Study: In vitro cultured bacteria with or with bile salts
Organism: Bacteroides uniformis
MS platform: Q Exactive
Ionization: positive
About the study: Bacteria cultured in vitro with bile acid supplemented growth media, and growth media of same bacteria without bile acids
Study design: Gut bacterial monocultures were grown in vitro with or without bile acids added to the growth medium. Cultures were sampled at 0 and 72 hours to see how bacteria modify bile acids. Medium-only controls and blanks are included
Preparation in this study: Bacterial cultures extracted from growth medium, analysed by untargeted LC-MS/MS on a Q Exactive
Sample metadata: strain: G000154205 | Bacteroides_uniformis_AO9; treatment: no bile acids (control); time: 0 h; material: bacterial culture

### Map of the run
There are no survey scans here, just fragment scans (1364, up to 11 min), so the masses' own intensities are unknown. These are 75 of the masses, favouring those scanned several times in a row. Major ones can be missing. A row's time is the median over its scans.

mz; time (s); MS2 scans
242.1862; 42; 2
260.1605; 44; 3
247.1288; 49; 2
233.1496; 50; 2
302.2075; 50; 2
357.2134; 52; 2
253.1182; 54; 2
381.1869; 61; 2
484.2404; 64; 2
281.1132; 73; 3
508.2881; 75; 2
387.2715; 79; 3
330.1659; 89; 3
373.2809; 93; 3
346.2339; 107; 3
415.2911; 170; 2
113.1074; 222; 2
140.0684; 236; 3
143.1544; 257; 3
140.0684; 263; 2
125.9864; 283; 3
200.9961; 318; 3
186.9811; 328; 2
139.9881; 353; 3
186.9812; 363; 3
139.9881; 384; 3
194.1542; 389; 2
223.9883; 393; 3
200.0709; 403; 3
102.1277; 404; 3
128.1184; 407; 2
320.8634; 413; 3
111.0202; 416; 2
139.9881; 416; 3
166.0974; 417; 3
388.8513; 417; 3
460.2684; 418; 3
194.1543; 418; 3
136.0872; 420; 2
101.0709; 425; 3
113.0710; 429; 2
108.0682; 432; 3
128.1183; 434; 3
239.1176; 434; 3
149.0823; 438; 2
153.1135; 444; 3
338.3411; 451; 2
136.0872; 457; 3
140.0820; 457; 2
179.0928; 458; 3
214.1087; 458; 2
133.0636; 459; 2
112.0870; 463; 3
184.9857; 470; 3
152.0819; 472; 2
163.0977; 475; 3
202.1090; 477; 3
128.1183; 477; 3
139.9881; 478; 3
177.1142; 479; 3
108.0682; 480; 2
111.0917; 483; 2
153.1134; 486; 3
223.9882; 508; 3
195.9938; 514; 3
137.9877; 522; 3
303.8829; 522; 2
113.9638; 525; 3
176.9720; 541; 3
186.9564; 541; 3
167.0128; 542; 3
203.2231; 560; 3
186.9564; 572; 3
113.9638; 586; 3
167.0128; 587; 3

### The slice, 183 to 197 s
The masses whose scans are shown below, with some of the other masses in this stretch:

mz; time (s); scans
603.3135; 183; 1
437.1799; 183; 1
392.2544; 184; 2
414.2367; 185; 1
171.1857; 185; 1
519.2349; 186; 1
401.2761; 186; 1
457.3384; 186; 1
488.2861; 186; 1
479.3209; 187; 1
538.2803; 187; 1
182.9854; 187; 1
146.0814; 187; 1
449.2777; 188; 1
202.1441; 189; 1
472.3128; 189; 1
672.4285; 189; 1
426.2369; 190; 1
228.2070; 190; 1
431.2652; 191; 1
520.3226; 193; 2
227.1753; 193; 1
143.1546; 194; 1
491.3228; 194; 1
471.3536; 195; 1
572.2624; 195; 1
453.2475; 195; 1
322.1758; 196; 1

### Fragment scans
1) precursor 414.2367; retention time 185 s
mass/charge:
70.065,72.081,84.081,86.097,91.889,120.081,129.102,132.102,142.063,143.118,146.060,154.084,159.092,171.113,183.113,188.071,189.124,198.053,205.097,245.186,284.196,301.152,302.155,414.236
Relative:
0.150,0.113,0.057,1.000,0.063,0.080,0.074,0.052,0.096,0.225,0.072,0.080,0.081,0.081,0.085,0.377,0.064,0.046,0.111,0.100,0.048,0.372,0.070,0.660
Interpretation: Best ion formula, uncertain: C21H33N3NaO4+. Estimated probability 0.52.
Peaks:
70.065: C4H8N+
72.081: C4H10N+
84.081: C5H10N+
86.097: C5H12N+
120.081: C8H10N+
132.102: C6H14NO2+
142.063: C8H9NNa+
143.118: C7H15N2O+
146.060: C9H8NO+
154.084: C6H13NNaO2+
159.092: C10H11N2+
171.113: C8H15N2O2+
183.113: C9H15N2O2+
188.071: C11H10NO2+
189.124: C8H17N2O3+
198.053: C10H9NNaO2+
205.097: C11H13N2O2+
245.186: C12H25N2O3+
284.196: C14H26N3O3+
301.152: C15H22N2NaO3+
414.236: C21H33N3NaO4+ precursor

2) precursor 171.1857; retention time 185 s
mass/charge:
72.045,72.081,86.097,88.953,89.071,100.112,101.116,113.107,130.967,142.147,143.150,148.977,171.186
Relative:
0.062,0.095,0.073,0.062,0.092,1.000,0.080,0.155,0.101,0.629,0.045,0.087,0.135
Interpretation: Ion C10H23N2+, likely [M+H]+ of C10H22N2; structure open. Estimated probability 0.89.
Peaks:
72.081: C4H10N+ (C6H13N lost)
86.097: C5H12N+ (C5H11N lost)
100.112: C6H14N+ (C4H9N lost)
113.107: C6H13N2+ (C4H10 lost)
171.186: C10H23N2+ precursor
Possible structures for C10H22N2 [M+H]+ (probability):
N,N,N',N'-tetraethylethene-1,2-diamine, CCN(C=CN(CC)CC)CC, p=0.17
something else, p=0.83

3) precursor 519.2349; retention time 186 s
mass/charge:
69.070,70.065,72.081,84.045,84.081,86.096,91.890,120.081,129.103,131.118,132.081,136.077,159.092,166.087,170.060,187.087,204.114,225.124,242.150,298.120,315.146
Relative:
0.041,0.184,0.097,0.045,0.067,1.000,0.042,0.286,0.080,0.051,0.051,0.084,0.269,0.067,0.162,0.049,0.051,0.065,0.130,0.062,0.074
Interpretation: Small ions: 166.087 C9H12NO2+, 159.092 C10H11N2+, 132.081 C9H10N+, 131.118 C6H15N2O+, 120.081 C8H10N+, 86.096 C5H12N+, 84.081 C5H10N+, 72.081 C4H10N+, 70.065 C4H8N+. Possible markers: 159.092 (tryptophan immonium), 120.081 (phenylalanine immonium), 86.096 (leucine or isoleucine immonium).

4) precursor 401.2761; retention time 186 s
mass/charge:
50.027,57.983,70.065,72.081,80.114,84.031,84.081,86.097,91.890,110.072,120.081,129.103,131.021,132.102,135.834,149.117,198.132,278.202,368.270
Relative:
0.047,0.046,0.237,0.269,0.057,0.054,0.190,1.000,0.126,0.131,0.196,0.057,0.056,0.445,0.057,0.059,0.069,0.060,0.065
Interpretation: Tentative formulas, best first: C19H37N4O5+ 0.62. If right, neutral C19H36N4O5, [M+H]+. If C19H37N4O5+: fragments: 149.117 C7H17O3+, 132.102 C6H14NO2+, 120.081 C8H10N+, 110.072 C5H8N3+, 86.097 C5H12N+, 84.081 C5H10N+, 72.081 C4H10N+, 70.065 C4H8N+.

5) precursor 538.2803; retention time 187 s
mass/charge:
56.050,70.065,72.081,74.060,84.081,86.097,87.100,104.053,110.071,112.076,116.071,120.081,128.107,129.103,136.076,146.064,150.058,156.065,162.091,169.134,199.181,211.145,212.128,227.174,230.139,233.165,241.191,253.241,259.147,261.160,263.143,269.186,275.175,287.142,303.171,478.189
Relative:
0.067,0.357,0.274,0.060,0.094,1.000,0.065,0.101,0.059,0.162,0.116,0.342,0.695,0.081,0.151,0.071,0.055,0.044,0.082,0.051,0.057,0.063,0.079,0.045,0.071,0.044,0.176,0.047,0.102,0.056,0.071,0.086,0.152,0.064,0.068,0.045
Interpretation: Best ion formula, uncertain: C26H45NNaO7S+. This spectrum alone may not be enough to confirm it. Estimated probability 0.63.
Peaks:
56.050: C3H6N+
70.065: C4H8N+
72.081: C4H10N+
74.060: C3H8NO+
84.081: C5H10N+
86.097: C5H12N+
104.053: C4H10NS+
112.076: C6H10NO+
116.071: C5H10NO2+
120.081: C8H10N+
128.107: C7H14NO+
136.076: C8H10NO+
146.064: C6H12NOS+
150.058: C5H12NO2S+
156.065: C7H10NO3+
162.091: C10H12NO+
212.128: C11H18NO3+
230.139: C11H20NO4+
263.143: C19H19O+

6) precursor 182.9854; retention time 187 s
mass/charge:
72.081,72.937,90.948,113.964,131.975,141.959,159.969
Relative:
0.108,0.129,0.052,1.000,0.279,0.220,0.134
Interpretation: Reads as inorganic or metal-containing ion. Estimated probability 0.80.

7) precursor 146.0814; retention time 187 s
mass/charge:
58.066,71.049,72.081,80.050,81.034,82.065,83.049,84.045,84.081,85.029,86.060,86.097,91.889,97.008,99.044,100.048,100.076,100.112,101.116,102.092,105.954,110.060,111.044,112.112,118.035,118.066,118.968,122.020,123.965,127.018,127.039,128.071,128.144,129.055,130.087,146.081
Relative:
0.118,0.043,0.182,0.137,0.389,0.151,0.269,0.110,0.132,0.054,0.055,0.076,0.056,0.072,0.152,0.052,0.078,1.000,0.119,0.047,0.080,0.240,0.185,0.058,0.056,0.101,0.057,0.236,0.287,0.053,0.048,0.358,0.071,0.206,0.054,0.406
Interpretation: Ion C6H12NO3+, likely [M+H]+ of C6H11NO3; structure open. This scan alone may not settle the call. Estimated probability 0.74.
Peaks:
58.066: C3H8N+ (C3H4O3 lost)
71.049: C4H7O+ (C2H5NO2 lost)
72.081: C4H10N+ (C2H2O3 lost)
80.050: C5H6N+
81.034: C5H5O+
82.065: C5H8N+ (CH2O2 + H2O lost)
83.049: C5H7O+ (CH5NO2 lost)
84.045: C4H6NO+ (C2H6O2 lost)
84.081: C5H10N+ (CH2O3 lost)
85.029: C4H5O2+ (C2H7NO lost)
86.060: C4H8NO+ (C2H4O2 lost)
99.044: C5H7O2+ (CH5NO lost)
100.076: C5H10NO+ (CH2O2 lost)
102.092: C5H12NO+ (CO2 lost)
110.060: C6H8NO+ (2 H2O lost)
111.044: C6H7O2+ (H2O + NH3 lost)
128.071: C6H10NO2+ (H2O lost)
129.055: C6H9O3+ (NH3 lost)
146.081: C6H12NO3+ precursor

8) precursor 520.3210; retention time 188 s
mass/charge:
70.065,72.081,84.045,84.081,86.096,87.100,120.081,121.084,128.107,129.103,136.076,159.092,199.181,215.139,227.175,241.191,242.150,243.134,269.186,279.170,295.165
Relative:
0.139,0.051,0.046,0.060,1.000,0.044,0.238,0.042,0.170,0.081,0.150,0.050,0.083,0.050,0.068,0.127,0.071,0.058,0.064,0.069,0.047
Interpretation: Small ions: 136.076 C8H10NO+, 128.107 C7H14NO+, 120.081 C8H10N+, 86.096 C5H12N+, 84.081 C5H10N+, 72.081 C4H10N+, 70.065 C4H8N+. Possible markers: 120.081 (phenylalanine immonium), 86.096 (leucine or isoleucine immonium). Tentative formulas, best first: C28H46N3O4S+ 0.15.

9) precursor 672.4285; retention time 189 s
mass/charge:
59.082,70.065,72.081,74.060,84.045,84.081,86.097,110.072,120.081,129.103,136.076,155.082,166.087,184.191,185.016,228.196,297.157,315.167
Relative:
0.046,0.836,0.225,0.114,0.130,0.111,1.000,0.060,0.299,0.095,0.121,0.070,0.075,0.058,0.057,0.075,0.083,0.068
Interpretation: Best ion formula, uncertain: C31H58N7O9+. This scan alone may not settle the call. Estimated probability 0.76.
Peaks:
70.065: C4H8N+
72.081: C4H10N+
74.060: C3H8NO+
84.045: C4H6NO+
84.081: C5H10N+
86.097: C5H12N+
110.072: C5H8N3+
120.081: C8H10N+
136.076: C8H10NO+
155.082: C7H11N2O2+
166.087: C9H12NO2+
228.196: C13H26NO2+
315.167: C13H23N4O5+

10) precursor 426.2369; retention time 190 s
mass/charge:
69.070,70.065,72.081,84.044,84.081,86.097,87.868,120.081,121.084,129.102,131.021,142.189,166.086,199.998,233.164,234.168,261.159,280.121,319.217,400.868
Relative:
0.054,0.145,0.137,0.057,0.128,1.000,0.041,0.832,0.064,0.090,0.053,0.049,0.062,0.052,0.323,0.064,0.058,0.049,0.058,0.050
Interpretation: Ion C24H32N3O4+, likely [M+H]+ of C24H31N3O4; structure open. Estimated probability 0.95. Class: Polypeptides.
Peaks:
69.070: C5H9+
70.065: C4H8N+
72.081: C4H10N+
84.044: C4H6NO+
84.081: C5H10N+
86.097: C5H12N+
120.081: C8H10N+
166.086: C9H12NO2+
233.164: C14H21N2O+
319.217: C22H27N2+
Possible structures for C24H31N3O4 [M+H]+ (probability):
Phe-Leu-Phe, CC(C)CC(NC(=O)C(N)Cc1ccccc1)C(=O)NC(Cc1ccccc1)C(=O)O, p=0.25
Leu-Phe-Phe, CC(C)CC(N)C(=O)NC(Cc1ccccc1)C(=O)NC(Cc1ccccc1)C(=O)O, p=0.14
Phe-Phe-Leu, CC(C)CC(NC(=O)C(Cc1ccccc1)NC(=O)C(N)Cc1ccccc1)C(=O)O, p=0.04
Phe-Ile-Phe, CCC(C)C(NC(=O)C(N)Cc1ccccc1)C(=O)NC(Cc1ccccc1)C(=O)O, p=0.03
something else, p=0.54

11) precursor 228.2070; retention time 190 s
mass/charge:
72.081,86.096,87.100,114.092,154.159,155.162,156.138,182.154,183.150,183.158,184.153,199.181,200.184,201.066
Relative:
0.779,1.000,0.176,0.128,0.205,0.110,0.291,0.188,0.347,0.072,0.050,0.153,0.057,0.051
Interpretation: The ion is C12H26N3O+. This scan alone may not settle the call. Estimated probability 0.94.
Peaks:
72.081: C4H10N+
86.096: C5H12N+
114.092: C6H12NO+
154.159: C10H20N+ (C2H6N2O lost)
156.138: C9H18NO+ (C3H8N2 lost)
182.154: C11H20NO+ (CH6N2 lost)
183.150: C10H19N2O+ (C2H7N lost)
199.181: C11H23N2O+ (CH3N lost)

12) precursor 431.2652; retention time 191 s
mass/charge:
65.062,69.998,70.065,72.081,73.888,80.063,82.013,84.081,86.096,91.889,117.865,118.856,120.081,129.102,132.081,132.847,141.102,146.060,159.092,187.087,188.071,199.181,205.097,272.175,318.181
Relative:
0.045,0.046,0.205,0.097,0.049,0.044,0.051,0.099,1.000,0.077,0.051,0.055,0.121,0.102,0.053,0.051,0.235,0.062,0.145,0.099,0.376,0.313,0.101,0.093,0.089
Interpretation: Ion C23H35N4O4+, likely [M+H]+ of C23H34N4O4; structure open. Estimated probability 0.98.
Peaks:
70.065: C4H8N+
72.081: C4H10N+
84.081: C5H10N+
86.096: C5H12N+
120.081: C8H10N+
132.081: C9H10N+
141.102: C7H13N2O+
146.060: C9H8NO+
159.092: C10H11N2+
187.087: C11H11N2O+
188.071: C11H10NO2+
199.181: C11H23N2O+
205.097: C11H13N2O2+
272.175: C16H22N3O+
318.181: C17H24N3O3+
Possible structures for C23H34N4O4 [M+H]+ (probability):
CC(C)CC(N)C(=O)NC(CC(C)C)C(=O)NC(Cc1c[nH]c2ccccc12)C(=O)O, p=0.07
CCC(C)C(NC(=O)C(N)CC(C)C)C(=O)NC(Cc1c[nH]c2ccccc12)C(=O)O, p=0.04
something else, p=0.89

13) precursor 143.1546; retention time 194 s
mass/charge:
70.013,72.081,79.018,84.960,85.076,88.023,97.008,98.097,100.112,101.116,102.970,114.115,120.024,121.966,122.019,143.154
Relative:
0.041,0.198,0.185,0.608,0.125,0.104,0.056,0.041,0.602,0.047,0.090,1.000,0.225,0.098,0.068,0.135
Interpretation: Ion C8H19N2+, likely [M+H]+ of C8H18N2; structure open. Estimated probability 0.74.
Peaks:
72.081: C4H10N+ (C4H9N lost)
85.076: C4H9N2+ (C4H10 lost)
98.097: C6H12N+ (C2H7N lost)
100.112: C6H14N+ (C2H5N lost)
143.154: C8H19N2+ precursor

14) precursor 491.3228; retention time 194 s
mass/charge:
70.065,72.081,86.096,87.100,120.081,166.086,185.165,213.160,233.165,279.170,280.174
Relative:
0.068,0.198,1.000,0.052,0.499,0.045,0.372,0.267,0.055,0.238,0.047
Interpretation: [M+H]+ of C26H42N4O5; a weak lead is CC(C)CC(N)C(=O)NC(CC(C)C)C(=O)NC(C(=O)NC(Cc1ccccc1)C(=O)O)C(C)C or something close to it. Estimated probability 0.53. Class: Polypeptides.
Peaks:
70.065: C4H8N+
72.081: C4H10N+
86.096: C5H12N+
120.081: C8H10N+
166.086: C9H12NO2+
185.165: C10H21N2O+
213.160: C11H21N2O2+
233.165: C14H21N2O+
279.170: C15H23N2O3+

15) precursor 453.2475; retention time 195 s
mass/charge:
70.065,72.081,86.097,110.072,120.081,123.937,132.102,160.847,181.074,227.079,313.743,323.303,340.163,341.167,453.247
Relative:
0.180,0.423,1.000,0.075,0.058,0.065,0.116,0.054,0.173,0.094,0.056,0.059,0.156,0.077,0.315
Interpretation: Elutes with scan 12, and the two masses fit one molecule, C23H34N4O4, as [M+H]+ there and [M+Na]+ here. [M+Na]+ of C23H34N4O4; a weak lead is CCC(C)C(N)C(=O)NC(Cc1c[nH]c2ccccc12)C(=O)NC(CC(C)C)C(=O)O or something close to it. Another ion of the same compound would help confirm this. Estimated probability 0.51.
Peaks:
70.065: C4H8N+
72.081: C4H10N+
86.097: C5H12N+
110.072: C5H8N3+
120.081: C8H10N+
132.102: C6H14NO2+
181.074: C10H10N2Na+
227.079: C11H12N2NaO2+
340.163: C17H23N3NaO3+
453.247: C23H34N4NaO4+ precursor

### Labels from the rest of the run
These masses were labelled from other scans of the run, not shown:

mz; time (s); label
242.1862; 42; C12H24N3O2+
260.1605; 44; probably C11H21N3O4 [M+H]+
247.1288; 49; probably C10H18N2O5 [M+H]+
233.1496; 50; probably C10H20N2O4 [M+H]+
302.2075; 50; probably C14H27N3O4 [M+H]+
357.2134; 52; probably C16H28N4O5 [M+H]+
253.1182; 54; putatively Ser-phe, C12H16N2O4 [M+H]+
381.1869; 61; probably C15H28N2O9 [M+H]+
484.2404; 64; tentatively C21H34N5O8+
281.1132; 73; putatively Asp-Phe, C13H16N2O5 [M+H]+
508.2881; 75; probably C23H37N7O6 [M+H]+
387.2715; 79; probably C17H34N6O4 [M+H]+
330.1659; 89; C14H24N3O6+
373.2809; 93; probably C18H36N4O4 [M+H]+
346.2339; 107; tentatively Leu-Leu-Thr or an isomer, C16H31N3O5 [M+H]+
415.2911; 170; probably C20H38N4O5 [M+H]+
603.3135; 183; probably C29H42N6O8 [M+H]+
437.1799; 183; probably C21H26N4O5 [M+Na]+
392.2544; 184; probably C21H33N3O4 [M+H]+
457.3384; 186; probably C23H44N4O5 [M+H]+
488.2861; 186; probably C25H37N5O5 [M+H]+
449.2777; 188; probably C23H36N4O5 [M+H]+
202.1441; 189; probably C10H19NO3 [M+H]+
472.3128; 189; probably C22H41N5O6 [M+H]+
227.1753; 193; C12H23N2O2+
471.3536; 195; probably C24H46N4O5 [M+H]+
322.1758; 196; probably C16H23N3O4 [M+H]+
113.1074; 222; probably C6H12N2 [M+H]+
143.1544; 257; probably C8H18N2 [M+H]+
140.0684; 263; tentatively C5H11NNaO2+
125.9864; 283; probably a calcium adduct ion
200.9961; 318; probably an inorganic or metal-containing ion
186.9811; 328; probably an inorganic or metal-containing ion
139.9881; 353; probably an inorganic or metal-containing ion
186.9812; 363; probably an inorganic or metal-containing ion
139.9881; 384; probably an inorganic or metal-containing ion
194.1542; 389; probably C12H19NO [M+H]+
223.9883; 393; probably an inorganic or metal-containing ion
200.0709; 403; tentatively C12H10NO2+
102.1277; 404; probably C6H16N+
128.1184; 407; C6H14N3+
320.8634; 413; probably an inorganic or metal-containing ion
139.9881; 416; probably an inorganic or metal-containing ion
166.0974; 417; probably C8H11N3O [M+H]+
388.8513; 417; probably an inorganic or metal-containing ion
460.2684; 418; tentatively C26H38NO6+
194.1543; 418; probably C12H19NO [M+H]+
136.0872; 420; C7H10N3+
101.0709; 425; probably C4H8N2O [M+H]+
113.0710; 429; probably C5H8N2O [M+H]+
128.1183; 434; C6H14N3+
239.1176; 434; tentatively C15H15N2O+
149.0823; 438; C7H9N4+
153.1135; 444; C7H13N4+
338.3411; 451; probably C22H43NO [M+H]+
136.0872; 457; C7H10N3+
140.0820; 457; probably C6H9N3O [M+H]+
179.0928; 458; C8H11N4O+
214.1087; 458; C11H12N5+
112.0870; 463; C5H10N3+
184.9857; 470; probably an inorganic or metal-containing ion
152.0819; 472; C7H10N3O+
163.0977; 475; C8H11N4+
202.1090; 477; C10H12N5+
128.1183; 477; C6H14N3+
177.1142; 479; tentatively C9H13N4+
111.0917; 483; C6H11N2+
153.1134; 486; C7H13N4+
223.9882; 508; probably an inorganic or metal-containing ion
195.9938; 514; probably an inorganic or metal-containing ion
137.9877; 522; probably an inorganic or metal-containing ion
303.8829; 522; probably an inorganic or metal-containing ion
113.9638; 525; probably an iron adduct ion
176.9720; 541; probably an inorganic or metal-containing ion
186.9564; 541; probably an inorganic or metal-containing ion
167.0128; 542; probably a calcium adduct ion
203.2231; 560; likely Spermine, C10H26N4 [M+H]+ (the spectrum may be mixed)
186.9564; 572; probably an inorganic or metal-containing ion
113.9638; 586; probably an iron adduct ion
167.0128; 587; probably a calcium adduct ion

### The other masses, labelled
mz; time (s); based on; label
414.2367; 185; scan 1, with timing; probably [M+Na]+ of the molecule that gives 392.2544 (C21H33N3O4)
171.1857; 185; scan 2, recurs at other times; probably C10H22N2 [M+H]+ (perhaps background, or a peak's tail)
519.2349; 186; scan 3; no label
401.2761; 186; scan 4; no label
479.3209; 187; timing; probably [M+Na]+ of the molecule that gives 457.3384 (C23H44N4O5)
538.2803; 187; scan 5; tentatively C26H45NNaO7S+
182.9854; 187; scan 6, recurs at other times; probably an inorganic or metal-containing ion (perhaps background, or a peak's tail)
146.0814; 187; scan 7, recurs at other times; probably C6H11NO3 [M+H]+ (perhaps background, or a peak's tail)
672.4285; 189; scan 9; tentatively C31H58N7O9+
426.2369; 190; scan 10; probably C24H31N3O4 [M+H]+
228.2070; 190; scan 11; probably C12H26N3O+
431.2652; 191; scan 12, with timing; probably [M+H]+ of the molecule that gives 453.2475 (C23H34N4O4)
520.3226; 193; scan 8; no label
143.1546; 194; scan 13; probably C8H18N2 [M+H]+
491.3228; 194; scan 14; tentatively CC(C)CC(N)C(=O)NC(CC(C)C)C(=O)NC(C(=O)NC(Cc1ccccc1)C(=O)O)C(C)C or an isomer, C26H42N4O5 [M+H]+
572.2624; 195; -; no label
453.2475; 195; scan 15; tentatively CCC(C)C(N)C(=O)NC(Cc1c[nH]c2ccccc12)C(=O)NC(CC(C)C)C(=O)O or an isomer, C23H34N4O4 [M+Na]+
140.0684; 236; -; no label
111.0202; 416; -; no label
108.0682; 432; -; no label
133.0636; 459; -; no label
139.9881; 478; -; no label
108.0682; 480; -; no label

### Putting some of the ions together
- At 184 s, 2 masses probably come from one molecule, C21H33N3O4: 392.2544 [M+H]+ and 414.2367 [M+Na]+.
- At 186 s, 2 masses probably come from one molecule, C23H44N4O5: 457.3384 [M+H]+ and 479.3209 [M+Na]+.
- At 195 s, 2 masses probably come from one molecule, tentatively CCC(C)C(N)C(=O)NC(Cc1c[nH]c2ccccc12)C(=O)NC(CC(C)C)C(=O)O or an isomer (C23H34N4O4): 453.2475 [M+Na]+ and 431.2652 [M+H]+.